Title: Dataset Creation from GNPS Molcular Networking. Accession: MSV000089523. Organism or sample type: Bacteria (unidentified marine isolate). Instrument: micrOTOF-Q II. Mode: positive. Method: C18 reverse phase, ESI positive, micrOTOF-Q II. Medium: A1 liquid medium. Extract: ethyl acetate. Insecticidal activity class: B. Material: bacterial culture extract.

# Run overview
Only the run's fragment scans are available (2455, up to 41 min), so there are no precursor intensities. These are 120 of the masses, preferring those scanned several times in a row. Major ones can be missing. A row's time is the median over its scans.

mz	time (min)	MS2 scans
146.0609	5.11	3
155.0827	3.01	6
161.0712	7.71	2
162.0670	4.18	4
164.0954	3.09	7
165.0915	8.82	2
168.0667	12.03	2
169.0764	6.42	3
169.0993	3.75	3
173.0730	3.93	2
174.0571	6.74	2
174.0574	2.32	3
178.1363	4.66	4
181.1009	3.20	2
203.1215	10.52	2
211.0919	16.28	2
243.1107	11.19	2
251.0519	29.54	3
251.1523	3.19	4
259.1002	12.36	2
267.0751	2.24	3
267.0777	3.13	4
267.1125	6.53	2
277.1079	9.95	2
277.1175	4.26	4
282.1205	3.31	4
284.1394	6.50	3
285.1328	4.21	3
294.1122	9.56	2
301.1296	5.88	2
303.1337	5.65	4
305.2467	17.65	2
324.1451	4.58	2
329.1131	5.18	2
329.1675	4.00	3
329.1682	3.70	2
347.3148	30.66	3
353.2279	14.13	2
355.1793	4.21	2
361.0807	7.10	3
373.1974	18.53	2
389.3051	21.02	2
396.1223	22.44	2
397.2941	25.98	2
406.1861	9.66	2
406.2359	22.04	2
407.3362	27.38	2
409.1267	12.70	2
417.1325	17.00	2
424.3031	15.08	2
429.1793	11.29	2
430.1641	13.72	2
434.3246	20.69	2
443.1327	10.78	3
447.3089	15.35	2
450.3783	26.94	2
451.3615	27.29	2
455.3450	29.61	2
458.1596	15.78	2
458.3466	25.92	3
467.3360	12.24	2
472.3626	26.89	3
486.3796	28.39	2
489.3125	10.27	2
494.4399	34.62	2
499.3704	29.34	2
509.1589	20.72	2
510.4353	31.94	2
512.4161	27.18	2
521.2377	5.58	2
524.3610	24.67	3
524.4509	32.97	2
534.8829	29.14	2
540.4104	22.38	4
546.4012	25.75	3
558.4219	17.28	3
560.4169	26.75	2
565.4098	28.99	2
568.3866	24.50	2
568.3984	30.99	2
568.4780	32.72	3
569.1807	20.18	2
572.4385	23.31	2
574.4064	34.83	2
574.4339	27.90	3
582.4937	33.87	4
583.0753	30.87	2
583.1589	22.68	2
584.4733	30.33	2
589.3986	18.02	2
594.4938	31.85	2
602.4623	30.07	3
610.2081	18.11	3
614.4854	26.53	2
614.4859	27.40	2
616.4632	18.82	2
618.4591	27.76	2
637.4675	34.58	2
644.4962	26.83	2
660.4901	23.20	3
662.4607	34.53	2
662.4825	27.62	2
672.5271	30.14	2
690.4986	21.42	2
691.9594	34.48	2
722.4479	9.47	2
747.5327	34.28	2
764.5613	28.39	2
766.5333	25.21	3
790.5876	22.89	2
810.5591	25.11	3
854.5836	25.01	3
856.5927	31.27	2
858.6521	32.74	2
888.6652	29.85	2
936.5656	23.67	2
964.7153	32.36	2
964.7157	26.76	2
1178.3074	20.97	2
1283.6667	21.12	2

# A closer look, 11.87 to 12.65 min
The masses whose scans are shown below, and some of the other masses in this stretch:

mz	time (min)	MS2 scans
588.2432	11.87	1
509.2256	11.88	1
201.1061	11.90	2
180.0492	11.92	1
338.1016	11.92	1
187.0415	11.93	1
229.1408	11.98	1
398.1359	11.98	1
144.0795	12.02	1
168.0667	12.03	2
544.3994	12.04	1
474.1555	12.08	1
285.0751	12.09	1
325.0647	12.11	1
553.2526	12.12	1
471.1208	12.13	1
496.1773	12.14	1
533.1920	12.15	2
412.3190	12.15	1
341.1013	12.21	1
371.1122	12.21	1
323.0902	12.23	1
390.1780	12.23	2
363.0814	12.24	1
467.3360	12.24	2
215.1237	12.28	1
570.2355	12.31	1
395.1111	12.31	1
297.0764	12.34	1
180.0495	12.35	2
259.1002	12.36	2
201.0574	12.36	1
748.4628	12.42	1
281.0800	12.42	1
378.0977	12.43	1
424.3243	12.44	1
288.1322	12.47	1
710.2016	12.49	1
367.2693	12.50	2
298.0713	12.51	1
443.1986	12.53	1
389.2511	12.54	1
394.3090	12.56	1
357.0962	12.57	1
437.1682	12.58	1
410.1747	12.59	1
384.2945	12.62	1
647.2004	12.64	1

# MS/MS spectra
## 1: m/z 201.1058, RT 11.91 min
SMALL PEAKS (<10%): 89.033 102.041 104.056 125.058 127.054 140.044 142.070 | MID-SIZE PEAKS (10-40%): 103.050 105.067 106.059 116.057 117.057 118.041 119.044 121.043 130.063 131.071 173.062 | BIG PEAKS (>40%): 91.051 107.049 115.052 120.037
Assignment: No confident match or formula.

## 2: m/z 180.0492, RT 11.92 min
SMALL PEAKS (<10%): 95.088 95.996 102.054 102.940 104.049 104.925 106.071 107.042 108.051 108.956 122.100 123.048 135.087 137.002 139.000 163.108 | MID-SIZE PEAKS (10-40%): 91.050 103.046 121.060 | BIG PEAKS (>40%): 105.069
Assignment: Ranked ion formulas (unconfirmed): C9H10NOS+ 0.15. Small ions: 102.054 C4H8NO2+.

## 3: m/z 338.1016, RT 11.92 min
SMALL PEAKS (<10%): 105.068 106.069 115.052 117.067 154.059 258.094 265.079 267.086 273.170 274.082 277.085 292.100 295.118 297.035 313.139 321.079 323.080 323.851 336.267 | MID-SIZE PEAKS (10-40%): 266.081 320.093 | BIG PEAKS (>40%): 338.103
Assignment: Ion formula probably C19H16NO5+. Estimated probability 0.70.
Assigned peaks:
- 105.068 C8H9+
- 266.081 C16H12NO3+ loss of C3H4O2
- 277.085 C18H13O3+ loss of CH3NO2
- 320.093 C19H14NO4+ loss of H2O
- 338.103 C19H16NO5+ precursor

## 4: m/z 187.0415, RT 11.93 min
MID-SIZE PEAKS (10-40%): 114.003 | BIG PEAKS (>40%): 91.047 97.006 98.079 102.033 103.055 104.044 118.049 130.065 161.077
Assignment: No annotation.

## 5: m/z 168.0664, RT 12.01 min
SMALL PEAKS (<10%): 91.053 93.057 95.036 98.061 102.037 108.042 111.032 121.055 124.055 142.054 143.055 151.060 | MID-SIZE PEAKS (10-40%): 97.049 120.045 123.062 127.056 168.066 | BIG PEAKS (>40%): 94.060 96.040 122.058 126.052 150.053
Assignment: Ion formula probably C8H10NO3+. Some main peaks are unassigned, so the spectrum may be mixed.

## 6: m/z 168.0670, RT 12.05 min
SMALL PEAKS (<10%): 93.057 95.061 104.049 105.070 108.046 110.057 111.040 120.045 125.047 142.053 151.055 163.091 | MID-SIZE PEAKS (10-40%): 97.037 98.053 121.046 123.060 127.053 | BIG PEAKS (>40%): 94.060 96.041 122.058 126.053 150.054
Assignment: Ion formula probably C8H10NO3+.

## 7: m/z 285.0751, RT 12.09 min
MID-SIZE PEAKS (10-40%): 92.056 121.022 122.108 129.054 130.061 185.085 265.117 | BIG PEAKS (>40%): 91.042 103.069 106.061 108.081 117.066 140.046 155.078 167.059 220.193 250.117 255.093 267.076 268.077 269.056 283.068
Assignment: Small ions: 108.081 C7H10N+.

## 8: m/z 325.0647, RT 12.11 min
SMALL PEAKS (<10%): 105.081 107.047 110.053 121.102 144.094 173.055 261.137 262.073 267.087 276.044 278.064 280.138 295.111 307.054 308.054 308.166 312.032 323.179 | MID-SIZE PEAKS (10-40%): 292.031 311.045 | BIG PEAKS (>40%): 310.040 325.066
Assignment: Ranked ion formulas (unconfirmed): C11H14N2NaO8+ 0.35; C17H13N2O3S+ 0.33; C14H14FN2O4S+ 0.32.

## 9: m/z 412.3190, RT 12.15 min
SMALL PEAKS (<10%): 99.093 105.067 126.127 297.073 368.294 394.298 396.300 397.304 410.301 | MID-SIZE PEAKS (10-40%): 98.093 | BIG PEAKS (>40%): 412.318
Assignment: Composition C27H42NO2+; not identified further.

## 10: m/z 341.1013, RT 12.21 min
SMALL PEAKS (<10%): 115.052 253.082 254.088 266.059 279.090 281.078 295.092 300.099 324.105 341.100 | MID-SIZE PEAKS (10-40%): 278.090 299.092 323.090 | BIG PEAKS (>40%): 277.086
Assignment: Ion formula probably C19H17O6+. Estimated probability 0.82.
Assigned peaks:
- 277.086 C18H13O3+ loss of CH2O2 + H2O
- 281.078 C17H13O4+ loss of C2H4O2
- 299.092 C17H15O5+ loss of C2H2O
- 323.090 C19H15O5+ loss of H2O
- 341.100 C19H17O6+ precursor
Structure candidates for C19H16O6 [M+H]+, most likely first:
- ochracenomicin A, CC1CC(=O)C2(O)C3=C(C=CC2(O)C1)C(=O)c1c(O)cccc1C3=O, p=0.12
- none of these, p=0.88

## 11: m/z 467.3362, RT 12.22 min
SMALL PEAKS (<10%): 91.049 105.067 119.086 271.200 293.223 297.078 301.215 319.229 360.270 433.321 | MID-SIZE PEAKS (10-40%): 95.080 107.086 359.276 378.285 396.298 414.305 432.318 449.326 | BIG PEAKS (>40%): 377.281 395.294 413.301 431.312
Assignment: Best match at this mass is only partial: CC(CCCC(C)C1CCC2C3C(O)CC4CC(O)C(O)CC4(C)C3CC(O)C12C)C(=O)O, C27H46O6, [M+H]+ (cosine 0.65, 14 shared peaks). Losses from the precursor: H2O to 449.326, 2 H2O to 431.312, 3 H2O to 413.301. Small ions: 119.086 C9H11+, 107.086 C8H11+.

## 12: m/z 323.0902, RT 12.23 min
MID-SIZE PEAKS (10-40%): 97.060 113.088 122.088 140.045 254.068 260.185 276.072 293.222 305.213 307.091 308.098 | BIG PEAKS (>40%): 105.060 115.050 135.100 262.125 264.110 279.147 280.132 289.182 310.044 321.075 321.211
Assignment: Ion formula probably C19H15O5+. This ion alone may not settle the call. Some main peaks are unassigned, so the spectrum may be mixed.

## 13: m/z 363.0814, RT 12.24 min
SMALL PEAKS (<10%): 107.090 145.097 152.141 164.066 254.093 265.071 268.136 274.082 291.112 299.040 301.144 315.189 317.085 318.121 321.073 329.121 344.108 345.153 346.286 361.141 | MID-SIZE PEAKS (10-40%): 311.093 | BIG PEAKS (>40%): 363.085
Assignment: Ion formula probably C19H16NaO6+. This ion alone may not settle the call.

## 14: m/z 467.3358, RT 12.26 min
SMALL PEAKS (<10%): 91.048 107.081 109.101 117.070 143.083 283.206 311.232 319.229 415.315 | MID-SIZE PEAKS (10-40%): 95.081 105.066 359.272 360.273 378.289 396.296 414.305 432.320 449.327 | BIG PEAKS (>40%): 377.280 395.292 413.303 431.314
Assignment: Ion C27H47O6+, likely [M+H]+ of C27H46O6; structure open. Estimated probability 0.74.
Assigned peaks:
- 109.101 C8H13+
- 117.070 C9H9+
- 143.083 C11H11+
- 377.280 C27H37O+
- 395.292 C27H39O2+
- 413.303 C27H41O3+ loss of 3 H2O
- 431.314 C27H43O4+ loss of 2 H2O
- 449.327 C27H45O5+ loss of H2O

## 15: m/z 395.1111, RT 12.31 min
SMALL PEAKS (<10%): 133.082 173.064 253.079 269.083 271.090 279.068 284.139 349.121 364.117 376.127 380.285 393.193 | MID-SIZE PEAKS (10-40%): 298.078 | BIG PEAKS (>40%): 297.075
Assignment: Ranked ion formulas (unconfirmed): C19H19F3N2O2P+ 0.14.

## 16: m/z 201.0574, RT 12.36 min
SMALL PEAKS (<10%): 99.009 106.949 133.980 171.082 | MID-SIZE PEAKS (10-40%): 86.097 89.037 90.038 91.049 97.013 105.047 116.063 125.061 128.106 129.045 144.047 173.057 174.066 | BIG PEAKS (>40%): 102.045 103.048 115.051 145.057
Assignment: Small ions: 125.061 C7H9O2+, 103.048 C3H7N2O2+, 99.009 C4H3O3+.

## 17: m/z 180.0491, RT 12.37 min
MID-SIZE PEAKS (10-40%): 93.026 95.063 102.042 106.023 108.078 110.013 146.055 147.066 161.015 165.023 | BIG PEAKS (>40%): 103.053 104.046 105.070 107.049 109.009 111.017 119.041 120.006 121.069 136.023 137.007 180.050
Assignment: Small ions: 111.017 C4H3N2O2+, 105.070 C8H9+.

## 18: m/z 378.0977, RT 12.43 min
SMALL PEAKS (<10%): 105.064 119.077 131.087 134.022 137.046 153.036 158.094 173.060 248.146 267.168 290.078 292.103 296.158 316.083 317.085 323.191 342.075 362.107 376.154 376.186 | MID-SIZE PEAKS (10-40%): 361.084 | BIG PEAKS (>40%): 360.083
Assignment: Ranked ion formulas (unconfirmed): C13H20N3O8S+ 0.15. Losses from the precursor: H2O to 360.083.

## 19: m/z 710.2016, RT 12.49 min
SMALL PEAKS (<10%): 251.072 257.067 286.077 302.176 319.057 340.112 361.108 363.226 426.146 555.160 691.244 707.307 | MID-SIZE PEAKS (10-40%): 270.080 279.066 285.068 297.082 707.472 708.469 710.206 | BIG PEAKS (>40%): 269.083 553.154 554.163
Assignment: Ranked ion formulas (unconfirmed): C42H32NO10+ 0.16.

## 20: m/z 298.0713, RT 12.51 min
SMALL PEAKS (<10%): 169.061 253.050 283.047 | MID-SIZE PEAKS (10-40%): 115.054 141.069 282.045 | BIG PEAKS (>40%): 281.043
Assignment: Losses from the precursor: NH3 to 281.043. Small ions: 115.054 C9H7+.

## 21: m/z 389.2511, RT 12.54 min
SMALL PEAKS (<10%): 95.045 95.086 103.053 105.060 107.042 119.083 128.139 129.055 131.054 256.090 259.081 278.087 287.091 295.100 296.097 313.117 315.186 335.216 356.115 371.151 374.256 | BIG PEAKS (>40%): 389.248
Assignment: Losses from the precursor: 3 H2O to 335.216. Small ions: 95.086 C7H11+.

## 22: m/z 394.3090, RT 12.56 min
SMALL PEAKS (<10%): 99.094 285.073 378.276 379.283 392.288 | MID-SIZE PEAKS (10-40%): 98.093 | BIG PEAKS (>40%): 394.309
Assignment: Ion C27H40NO+, likely [M+H]+ of C27H39NO; structure open.

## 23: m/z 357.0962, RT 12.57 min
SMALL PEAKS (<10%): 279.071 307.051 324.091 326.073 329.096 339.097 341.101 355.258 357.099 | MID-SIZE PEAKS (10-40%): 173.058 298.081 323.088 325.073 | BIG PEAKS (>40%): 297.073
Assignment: Ion formula probably C19H17O7+. Estimated probability 0.88.
Assigned peaks:
- 173.058 C11H9O2+
- 297.073 C17H13O5+ loss of C2H4O2
- 357.099 C19H17O7+ precursor

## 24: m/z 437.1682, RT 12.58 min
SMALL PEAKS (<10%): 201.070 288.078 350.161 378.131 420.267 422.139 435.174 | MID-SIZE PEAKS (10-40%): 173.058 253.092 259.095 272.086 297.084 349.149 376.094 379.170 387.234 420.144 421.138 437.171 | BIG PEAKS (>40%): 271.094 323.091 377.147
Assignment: Ranked ion formulas (unconfirmed): C19H25N4O8+ 0.35. Losses from the precursor: C2H4O2 to 377.147.

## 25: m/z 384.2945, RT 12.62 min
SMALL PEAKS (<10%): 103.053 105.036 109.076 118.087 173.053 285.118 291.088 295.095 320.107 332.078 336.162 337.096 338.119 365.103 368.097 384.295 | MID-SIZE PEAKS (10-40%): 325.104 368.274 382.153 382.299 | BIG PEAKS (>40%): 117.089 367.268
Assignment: Losses from the precursor: NH3 to 367.268. Small ions: 118.087 C5H12NO2+, 109.076 C6H9N2+.

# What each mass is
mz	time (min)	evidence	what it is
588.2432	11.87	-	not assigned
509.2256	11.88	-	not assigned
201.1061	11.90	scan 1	not assigned
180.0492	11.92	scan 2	not assigned
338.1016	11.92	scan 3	tentatively C19H16NO5+
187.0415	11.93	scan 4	not assigned
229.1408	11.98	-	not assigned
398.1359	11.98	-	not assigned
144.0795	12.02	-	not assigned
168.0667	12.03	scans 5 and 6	tentatively C8H10NO3+ (the spectrum may be mixed)
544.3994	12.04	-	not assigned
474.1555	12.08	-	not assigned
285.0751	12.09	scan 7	not assigned
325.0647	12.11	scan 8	not assigned
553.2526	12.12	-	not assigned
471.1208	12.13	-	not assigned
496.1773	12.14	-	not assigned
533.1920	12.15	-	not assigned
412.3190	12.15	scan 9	probably C27H42NO2+
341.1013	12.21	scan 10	tentatively C19H17O6+
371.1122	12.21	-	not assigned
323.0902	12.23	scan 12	tentatively C19H15O5+ (the spectrum may be mixed)
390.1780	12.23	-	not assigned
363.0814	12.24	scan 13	tentatively C19H16NaO6+
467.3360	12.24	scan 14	probably C27H46O6 [M+H]+
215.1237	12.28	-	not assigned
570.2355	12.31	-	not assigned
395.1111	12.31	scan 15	not assigned
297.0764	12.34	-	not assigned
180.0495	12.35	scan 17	not assigned
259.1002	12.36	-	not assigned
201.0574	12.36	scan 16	not assigned
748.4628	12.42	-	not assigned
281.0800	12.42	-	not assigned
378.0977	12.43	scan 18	not assigned
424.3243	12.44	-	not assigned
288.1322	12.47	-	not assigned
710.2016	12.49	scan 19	not assigned
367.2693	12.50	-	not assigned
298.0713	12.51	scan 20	not assigned
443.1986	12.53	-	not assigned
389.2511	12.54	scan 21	not assigned
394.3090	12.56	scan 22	probably C27H39NO [M+H]+
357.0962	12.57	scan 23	tentatively C19H17O7+
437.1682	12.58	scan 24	not assigned
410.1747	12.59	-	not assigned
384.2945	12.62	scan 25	not assigned
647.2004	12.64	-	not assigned